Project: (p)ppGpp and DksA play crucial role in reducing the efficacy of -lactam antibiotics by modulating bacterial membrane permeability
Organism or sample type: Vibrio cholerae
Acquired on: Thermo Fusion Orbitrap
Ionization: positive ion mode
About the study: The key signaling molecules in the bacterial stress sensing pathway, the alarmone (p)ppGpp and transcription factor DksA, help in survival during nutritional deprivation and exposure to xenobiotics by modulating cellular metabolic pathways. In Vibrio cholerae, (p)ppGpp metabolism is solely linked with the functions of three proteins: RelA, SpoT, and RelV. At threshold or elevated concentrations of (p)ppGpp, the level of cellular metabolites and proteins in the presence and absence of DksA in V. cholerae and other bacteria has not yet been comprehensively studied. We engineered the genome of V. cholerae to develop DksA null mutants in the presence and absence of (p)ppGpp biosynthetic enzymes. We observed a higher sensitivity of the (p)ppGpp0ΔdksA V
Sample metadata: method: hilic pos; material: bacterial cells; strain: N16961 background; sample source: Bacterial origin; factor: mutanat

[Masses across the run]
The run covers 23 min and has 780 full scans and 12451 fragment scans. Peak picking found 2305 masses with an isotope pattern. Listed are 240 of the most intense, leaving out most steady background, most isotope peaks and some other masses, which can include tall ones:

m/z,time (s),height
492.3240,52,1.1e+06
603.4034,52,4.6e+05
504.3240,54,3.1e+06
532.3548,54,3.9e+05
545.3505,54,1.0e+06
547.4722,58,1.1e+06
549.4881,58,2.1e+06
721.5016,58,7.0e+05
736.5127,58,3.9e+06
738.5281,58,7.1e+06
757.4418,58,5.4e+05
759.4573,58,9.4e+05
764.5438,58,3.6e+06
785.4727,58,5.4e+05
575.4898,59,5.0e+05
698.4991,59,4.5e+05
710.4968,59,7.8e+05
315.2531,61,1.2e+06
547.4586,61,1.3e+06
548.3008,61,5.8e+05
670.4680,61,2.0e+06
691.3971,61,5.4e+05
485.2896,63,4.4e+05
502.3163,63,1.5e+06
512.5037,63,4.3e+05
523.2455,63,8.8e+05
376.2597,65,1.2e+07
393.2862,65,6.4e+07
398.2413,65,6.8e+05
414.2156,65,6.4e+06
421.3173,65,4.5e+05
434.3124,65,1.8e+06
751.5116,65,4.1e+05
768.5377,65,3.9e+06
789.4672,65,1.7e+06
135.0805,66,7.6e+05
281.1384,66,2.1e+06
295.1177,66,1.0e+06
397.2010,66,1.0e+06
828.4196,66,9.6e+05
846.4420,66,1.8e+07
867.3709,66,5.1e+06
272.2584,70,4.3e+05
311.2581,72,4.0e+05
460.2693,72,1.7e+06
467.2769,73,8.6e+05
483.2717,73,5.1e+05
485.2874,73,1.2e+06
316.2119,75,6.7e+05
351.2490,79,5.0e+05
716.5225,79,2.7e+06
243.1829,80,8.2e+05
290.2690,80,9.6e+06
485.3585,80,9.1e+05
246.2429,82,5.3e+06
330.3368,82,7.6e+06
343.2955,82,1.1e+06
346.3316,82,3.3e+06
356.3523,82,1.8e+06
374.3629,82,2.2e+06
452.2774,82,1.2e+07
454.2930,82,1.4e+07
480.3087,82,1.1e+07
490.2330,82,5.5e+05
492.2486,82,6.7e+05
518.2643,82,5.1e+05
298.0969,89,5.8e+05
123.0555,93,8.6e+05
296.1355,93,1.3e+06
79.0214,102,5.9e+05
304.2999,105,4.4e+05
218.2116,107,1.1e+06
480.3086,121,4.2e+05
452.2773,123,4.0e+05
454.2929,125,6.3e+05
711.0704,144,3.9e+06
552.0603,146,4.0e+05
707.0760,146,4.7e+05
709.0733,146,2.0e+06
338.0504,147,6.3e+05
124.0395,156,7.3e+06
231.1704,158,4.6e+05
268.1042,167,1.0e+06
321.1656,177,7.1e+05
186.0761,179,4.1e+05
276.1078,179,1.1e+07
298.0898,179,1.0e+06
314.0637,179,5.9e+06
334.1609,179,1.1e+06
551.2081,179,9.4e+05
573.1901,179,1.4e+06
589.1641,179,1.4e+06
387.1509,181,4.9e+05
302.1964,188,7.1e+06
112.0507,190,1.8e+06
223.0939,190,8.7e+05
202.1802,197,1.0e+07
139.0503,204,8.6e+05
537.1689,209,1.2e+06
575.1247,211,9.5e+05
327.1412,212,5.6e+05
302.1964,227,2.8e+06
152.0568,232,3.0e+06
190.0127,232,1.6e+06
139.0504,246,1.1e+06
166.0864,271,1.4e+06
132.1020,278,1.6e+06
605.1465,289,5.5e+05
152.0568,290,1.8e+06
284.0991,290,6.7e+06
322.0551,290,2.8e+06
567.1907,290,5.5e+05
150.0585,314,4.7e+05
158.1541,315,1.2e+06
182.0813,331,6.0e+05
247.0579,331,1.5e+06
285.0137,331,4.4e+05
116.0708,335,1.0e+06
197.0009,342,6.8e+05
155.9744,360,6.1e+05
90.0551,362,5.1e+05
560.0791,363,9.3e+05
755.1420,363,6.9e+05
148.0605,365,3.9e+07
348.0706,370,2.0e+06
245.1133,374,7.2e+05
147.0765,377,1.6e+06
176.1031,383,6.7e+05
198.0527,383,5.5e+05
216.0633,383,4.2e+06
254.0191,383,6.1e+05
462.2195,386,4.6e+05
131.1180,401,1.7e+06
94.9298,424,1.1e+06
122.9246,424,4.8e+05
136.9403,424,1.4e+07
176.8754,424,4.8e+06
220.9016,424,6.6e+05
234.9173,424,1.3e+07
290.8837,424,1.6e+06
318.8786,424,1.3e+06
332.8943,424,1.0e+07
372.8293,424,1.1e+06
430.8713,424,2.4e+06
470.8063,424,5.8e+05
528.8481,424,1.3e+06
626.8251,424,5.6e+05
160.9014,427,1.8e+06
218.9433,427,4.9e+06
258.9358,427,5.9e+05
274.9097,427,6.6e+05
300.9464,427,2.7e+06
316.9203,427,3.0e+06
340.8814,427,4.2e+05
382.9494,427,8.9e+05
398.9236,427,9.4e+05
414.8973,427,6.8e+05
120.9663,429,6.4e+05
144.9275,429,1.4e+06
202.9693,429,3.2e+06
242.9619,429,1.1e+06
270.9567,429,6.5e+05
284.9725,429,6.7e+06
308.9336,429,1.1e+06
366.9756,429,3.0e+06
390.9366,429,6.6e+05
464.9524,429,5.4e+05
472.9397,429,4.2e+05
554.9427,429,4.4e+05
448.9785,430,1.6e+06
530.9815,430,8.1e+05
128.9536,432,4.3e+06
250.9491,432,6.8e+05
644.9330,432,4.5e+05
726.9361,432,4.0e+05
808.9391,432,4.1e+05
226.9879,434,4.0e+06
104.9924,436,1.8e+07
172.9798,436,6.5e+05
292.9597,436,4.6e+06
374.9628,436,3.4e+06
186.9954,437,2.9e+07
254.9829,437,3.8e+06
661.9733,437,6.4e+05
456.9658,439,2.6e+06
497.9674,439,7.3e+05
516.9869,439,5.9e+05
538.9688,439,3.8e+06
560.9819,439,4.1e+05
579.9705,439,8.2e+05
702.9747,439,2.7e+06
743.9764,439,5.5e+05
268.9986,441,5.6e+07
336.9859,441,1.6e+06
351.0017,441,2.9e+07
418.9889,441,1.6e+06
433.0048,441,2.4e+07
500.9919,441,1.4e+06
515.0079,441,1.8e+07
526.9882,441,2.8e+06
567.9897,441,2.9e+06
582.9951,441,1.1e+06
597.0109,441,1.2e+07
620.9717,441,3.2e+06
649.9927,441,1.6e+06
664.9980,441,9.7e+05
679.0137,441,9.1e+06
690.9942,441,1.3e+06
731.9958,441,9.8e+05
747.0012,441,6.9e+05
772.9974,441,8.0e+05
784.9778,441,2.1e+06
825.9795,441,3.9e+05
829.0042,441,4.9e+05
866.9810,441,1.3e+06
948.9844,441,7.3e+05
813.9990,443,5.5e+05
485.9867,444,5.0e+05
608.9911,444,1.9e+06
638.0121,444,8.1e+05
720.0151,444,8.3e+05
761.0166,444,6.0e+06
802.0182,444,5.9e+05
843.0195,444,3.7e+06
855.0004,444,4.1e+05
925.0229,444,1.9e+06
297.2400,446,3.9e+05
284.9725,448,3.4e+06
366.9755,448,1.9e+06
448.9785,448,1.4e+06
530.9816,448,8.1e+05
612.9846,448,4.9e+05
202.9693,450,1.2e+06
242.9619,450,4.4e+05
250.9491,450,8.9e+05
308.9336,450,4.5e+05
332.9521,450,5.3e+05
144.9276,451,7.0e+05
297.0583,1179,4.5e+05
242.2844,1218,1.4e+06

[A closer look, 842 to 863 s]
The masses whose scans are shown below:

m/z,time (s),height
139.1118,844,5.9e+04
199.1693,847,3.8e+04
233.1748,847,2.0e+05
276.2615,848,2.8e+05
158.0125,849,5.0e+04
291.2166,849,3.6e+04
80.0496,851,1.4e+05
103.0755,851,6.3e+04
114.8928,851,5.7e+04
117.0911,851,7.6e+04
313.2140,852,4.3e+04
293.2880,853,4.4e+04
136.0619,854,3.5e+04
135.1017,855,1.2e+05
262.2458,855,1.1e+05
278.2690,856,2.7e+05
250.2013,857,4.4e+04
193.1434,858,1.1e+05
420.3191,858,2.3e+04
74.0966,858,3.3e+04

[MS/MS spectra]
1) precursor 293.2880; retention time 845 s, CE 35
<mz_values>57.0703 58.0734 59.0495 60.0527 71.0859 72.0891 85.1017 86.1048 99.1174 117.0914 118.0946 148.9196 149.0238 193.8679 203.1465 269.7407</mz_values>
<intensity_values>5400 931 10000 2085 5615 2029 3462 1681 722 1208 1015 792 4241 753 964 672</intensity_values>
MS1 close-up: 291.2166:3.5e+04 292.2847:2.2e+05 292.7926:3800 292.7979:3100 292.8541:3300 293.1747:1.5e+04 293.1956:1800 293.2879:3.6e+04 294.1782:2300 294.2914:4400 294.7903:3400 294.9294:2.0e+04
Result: Likely formula C16H34O3 ([M+NH4]+, ion C16H38NO3+). The selected precursor is its M+1 isotope peak. Confidence 0.89.

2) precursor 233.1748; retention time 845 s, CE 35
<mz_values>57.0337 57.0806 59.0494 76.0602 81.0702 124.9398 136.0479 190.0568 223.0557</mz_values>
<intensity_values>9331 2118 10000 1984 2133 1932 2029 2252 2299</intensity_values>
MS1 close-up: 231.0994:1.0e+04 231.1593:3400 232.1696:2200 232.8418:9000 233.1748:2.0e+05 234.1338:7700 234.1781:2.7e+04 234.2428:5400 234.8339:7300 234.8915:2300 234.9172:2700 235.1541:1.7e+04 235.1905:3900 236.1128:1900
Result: Ion formula probably C12H25O4+. Confidence 0.89.
Peak formulas, by exact mass: 57.0337 C3H5O+; 59.0494 C3H7O+; 81.0702 C6H9+
Candidates for C12H24O4 [M+H]+, with the chance of each: 0.10 3-[3-(3-prop-2-enoxypropoxy)propoxy]propan-1-ol, C=CCOCCCOCCCOCCCO; 0.09 2-[1-(2-hydroxypropoxy)propan-2-yloxy]cyclohexan-1-ol, CC(O)COCC(C)OC1CCCCC1O; 0.04 C=CCOCC(C)OCC(C)OCC(C)O; 0.03 CC=COC(C)COCC(C)OCC(C)O (in silico); 0.74 none of these

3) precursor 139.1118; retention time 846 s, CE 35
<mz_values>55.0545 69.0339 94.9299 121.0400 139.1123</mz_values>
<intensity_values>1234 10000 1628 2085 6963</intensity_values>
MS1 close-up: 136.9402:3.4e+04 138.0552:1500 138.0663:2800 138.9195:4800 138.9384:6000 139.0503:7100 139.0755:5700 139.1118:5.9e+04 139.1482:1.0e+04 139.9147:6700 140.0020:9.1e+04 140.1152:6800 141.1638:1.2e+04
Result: Tentatively Isophorone, CC1=CC(=O)CC(C)(C)C1 or a related isomer (C9H14O, [M+H]+). Confidence 0.67.
Peak formulas, by exact mass: 55.0545 C4H7+; 69.0339 C4H5O+; 139.1123 C9H15O+ precursor
Candidates for C9H14O [M+H]+, with the chance of each: 0.22 Isophorone, CC1=CC(=O)CC(C)(C)C1; 0.05 2-pentylfuran, CCCCCc1ccco1; 0.73 none of these

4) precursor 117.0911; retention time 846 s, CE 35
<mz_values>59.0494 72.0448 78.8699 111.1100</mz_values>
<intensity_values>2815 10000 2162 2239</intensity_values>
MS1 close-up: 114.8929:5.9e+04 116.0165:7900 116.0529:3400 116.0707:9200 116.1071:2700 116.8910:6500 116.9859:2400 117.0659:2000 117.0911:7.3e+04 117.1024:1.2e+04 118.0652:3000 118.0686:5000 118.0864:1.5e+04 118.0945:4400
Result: The ion is C6H13O2+. Much of the strong signal is not assigned to this ion.

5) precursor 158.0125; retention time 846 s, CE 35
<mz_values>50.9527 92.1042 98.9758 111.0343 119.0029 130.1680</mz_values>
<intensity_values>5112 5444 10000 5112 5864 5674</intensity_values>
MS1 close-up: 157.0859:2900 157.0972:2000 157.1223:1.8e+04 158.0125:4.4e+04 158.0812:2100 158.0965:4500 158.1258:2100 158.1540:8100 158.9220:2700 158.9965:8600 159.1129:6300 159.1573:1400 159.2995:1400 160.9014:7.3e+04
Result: Reads as inorganic or metal-containing ion. A better scan would help confirm this. Confidence 0.78.

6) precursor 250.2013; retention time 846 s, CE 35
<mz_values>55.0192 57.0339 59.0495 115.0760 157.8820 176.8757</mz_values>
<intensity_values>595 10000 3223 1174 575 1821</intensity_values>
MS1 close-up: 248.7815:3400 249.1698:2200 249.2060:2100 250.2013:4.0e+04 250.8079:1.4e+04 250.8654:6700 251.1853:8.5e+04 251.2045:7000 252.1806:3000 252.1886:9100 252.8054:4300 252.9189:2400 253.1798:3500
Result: Ion formula probably C12H28NO4+. Confidence 0.67.
Peak formulas, by exact mass: 57.0339 C3H5O+; 59.0495 C3H7O+; 115.0760 C6H11O2+
Candidates for C12H24O4 [M+NH4]+, with the chance of each: 0.31 C=CCOCC(C)OCC(C)OCC(C)O; 0.05 2-[2-(2-prop-2-enoxypropoxy)propoxy]propan-1-ol, C=CCOC(C)COC(C)COC(C)CO; 0.64 none of these

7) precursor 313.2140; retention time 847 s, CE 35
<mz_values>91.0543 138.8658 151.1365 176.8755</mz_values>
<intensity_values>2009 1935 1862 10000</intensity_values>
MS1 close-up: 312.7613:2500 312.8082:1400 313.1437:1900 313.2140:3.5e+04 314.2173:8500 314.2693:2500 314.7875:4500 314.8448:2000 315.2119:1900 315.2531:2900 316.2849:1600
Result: The ion is C16H34KO3+. Another ion of the same compound would help confirm this. Much of the strong signal is not assigned to this ion.

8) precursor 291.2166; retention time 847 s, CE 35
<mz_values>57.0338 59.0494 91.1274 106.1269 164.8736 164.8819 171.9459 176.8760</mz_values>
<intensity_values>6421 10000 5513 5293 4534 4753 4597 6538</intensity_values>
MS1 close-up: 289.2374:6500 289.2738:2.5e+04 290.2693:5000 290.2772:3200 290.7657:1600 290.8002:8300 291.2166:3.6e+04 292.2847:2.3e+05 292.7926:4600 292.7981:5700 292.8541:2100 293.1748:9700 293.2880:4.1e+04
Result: Ion formula probably C15H31O5+. Much of the strong signal is not assigned to this ion.

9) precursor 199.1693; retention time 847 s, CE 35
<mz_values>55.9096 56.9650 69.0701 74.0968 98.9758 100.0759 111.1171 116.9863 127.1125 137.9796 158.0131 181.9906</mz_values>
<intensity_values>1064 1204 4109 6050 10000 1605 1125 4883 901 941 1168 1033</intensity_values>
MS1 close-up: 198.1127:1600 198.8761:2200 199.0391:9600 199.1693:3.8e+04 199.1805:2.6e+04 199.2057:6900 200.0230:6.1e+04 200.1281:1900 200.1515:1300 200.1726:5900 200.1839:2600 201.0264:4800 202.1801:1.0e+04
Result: Ion formula probably C12H23O2+. Much of the strong signal is not assigned to this ion. The spectrum may be mixed.

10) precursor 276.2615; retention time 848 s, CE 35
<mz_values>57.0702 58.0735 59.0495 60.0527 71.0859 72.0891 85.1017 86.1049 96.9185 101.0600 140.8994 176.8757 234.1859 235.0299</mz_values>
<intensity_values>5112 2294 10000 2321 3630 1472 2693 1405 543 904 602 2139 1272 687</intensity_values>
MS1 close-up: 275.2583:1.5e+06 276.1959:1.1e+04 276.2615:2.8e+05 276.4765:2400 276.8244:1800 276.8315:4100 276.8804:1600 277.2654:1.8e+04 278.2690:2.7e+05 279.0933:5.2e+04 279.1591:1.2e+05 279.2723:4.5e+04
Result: Likely formula C16H34O3 ([M+H]+, ion C16H35O3+). The selected precursor is its M+1 isotope peak. Confidence 0.92.

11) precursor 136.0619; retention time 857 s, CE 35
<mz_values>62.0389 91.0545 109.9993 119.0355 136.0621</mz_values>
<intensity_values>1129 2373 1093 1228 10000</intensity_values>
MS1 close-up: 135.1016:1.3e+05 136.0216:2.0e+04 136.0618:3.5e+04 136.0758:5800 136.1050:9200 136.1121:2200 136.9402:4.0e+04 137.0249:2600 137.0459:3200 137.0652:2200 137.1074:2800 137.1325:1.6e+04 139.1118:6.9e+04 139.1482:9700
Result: Ion formula probably C5H6N5+. The spectrum may be mixed.

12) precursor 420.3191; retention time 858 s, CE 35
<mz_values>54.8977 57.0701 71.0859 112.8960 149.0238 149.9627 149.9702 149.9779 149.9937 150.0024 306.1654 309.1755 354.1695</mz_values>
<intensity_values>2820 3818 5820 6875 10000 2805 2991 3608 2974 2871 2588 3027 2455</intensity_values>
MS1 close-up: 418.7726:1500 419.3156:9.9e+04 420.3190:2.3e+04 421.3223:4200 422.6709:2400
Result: The ion is C26H43O4+. The selected precursor is its M+1 isotope peak.

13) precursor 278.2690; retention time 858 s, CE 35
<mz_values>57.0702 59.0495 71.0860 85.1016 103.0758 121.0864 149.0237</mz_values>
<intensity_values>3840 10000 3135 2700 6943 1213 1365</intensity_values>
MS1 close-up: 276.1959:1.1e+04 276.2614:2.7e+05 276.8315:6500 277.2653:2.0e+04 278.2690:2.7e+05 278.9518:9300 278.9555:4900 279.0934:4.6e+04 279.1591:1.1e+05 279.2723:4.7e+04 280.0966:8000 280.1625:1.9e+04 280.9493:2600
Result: Tentatively 1-[2-(2-methoxyethoxy)ethoxy]decane, CCCCCCCCCCOCCOCCOC or a related isomer (C15H32O3, [M+NH4]+). Confidence 0.52.
Peak formulas, by exact mass: 57.0702 C4H9+; 59.0495 C3H7O+; 71.0860 C5H11+; 85.1016 C6H13+; 103.0758 C5H11O2+; 121.0864 C5H13O3+

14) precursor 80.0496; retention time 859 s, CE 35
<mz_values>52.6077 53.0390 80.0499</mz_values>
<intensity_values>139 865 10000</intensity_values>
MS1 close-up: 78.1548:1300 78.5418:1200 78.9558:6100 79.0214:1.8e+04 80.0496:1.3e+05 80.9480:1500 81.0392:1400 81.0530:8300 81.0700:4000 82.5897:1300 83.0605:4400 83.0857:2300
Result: The ion is C5H6N+. A better scan would help confirm this. Confidence 0.96.
Peak formulas, by exact mass: 53.0390 C4H5+; 80.0499 C5H6N+ precursor

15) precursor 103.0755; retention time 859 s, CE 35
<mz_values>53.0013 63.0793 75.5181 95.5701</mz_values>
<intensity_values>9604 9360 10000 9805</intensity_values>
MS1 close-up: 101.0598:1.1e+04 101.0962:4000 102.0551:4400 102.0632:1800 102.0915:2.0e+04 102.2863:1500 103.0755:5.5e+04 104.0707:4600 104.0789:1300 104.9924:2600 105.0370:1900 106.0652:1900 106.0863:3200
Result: The ion is C5H11O2+. A better scan would help confirm this. Much of the strong signal is not assigned to this ion.

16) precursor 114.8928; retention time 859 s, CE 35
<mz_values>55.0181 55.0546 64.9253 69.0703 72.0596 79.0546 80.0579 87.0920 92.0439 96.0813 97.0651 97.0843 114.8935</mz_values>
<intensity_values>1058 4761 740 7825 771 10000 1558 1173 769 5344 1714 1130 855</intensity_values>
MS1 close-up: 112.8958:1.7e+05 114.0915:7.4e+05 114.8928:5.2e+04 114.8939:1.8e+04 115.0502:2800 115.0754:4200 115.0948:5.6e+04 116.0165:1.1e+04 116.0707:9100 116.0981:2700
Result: No confident formula. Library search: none. The spectrum may be mixed.

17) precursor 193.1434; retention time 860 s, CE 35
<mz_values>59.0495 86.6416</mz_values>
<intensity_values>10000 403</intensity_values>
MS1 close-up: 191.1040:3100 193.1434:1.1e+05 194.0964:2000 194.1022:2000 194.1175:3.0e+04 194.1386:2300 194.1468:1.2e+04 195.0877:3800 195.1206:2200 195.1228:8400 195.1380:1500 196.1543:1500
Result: The ion is C9H21O4+. Confidence 0.97.
Peak formulas, by exact mass: 59.0495 C3H7O+

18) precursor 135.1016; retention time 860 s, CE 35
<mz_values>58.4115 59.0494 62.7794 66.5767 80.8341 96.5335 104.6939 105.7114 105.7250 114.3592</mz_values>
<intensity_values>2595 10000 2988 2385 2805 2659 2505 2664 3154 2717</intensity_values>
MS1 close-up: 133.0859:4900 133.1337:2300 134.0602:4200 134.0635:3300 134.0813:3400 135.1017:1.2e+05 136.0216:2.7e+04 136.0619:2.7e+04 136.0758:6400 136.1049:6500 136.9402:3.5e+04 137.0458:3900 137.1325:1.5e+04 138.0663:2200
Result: The ion is C6H15O3+. A better scan would help confirm this. Much of the strong signal is not assigned to this ion.

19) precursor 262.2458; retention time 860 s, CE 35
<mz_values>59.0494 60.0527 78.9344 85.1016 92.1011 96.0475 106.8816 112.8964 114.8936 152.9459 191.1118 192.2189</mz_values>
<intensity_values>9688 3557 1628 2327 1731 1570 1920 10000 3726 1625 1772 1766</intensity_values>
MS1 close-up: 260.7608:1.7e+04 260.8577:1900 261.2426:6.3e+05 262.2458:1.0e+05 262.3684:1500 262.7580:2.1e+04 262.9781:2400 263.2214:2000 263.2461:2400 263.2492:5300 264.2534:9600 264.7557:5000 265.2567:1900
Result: The ion is C15H33O3+. The selected precursor is its M+1 isotope peak.

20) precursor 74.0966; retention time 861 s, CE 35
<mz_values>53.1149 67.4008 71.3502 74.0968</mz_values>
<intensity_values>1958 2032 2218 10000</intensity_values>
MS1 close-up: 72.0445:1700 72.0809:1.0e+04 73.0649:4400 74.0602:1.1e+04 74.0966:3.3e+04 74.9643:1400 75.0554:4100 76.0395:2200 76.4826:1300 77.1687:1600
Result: Ion formula probably C4H12N+. A better scan would help confirm this.

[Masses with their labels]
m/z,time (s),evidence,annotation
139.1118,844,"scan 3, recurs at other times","tentatively Isophorone or an isomer, C9H14O [M+H]+ (perhaps background, or a peak's tail)"
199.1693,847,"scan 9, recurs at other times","tentatively C12H23O2+ (the spectrum may be mixed) (perhaps background, or a peak's tail)"
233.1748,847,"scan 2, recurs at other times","tentatively C12H25O4+ (perhaps background, or a peak's tail)"
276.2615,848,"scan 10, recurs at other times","perhaps an isotope peak of C16H35O3+ (perhaps background, or a peak's tail)"
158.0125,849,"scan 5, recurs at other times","probably an inorganic or metal-containing ion (perhaps background, or a peak's tail)"
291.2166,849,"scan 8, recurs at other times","tentatively C15H31O5+ (the spectrum may be mixed) (perhaps background, or a peak's tail)"
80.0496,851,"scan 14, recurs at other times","probably C5H6N+ (perhaps background, or a peak's tail)"
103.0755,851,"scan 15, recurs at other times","probably C5H11O2+ (the spectrum may be mixed) (perhaps background, or a peak's tail)"
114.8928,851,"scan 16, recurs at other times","unlabelled (perhaps background, or a peak's tail)"
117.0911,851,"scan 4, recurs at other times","probably C6H13O2+ (the spectrum may be mixed) (perhaps background, or a peak's tail)"
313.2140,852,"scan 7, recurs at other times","probably C16H34KO3+ (the spectrum may be mixed) (perhaps background, or a peak's tail)"
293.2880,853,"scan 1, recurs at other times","perhaps an isotope peak of C16H38NO3+ (perhaps background, or a peak's tail)"
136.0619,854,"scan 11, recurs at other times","tentatively C5H6N5+ (the spectrum may be mixed) (perhaps background, or a peak's tail)"
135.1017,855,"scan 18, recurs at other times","probably C6H15O3+ (the spectrum may be mixed) (perhaps background, or a peak's tail)"
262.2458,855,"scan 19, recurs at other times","perhaps an isotope peak of C15H33O3+ (perhaps background, or a peak's tail)"
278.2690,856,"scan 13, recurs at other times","tentatively 1-[2-(2-methoxyethoxy)ethoxy]decane or an isomer, C15H32O3 [M+NH4]+, usually a lab contaminant (perhaps background, or a peak's tail)"
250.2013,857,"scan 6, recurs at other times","tentatively C12H28NO4+ (perhaps background, or a peak's tail)"
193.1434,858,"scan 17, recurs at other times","C9H21O4+ (perhaps background, or a peak's tail)"
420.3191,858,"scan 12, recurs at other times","perhaps an isotope peak of C26H43O4+ (perhaps background, or a peak's tail)"
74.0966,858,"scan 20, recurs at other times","tentatively C4H12N+ (perhaps background, or a peak's tail)"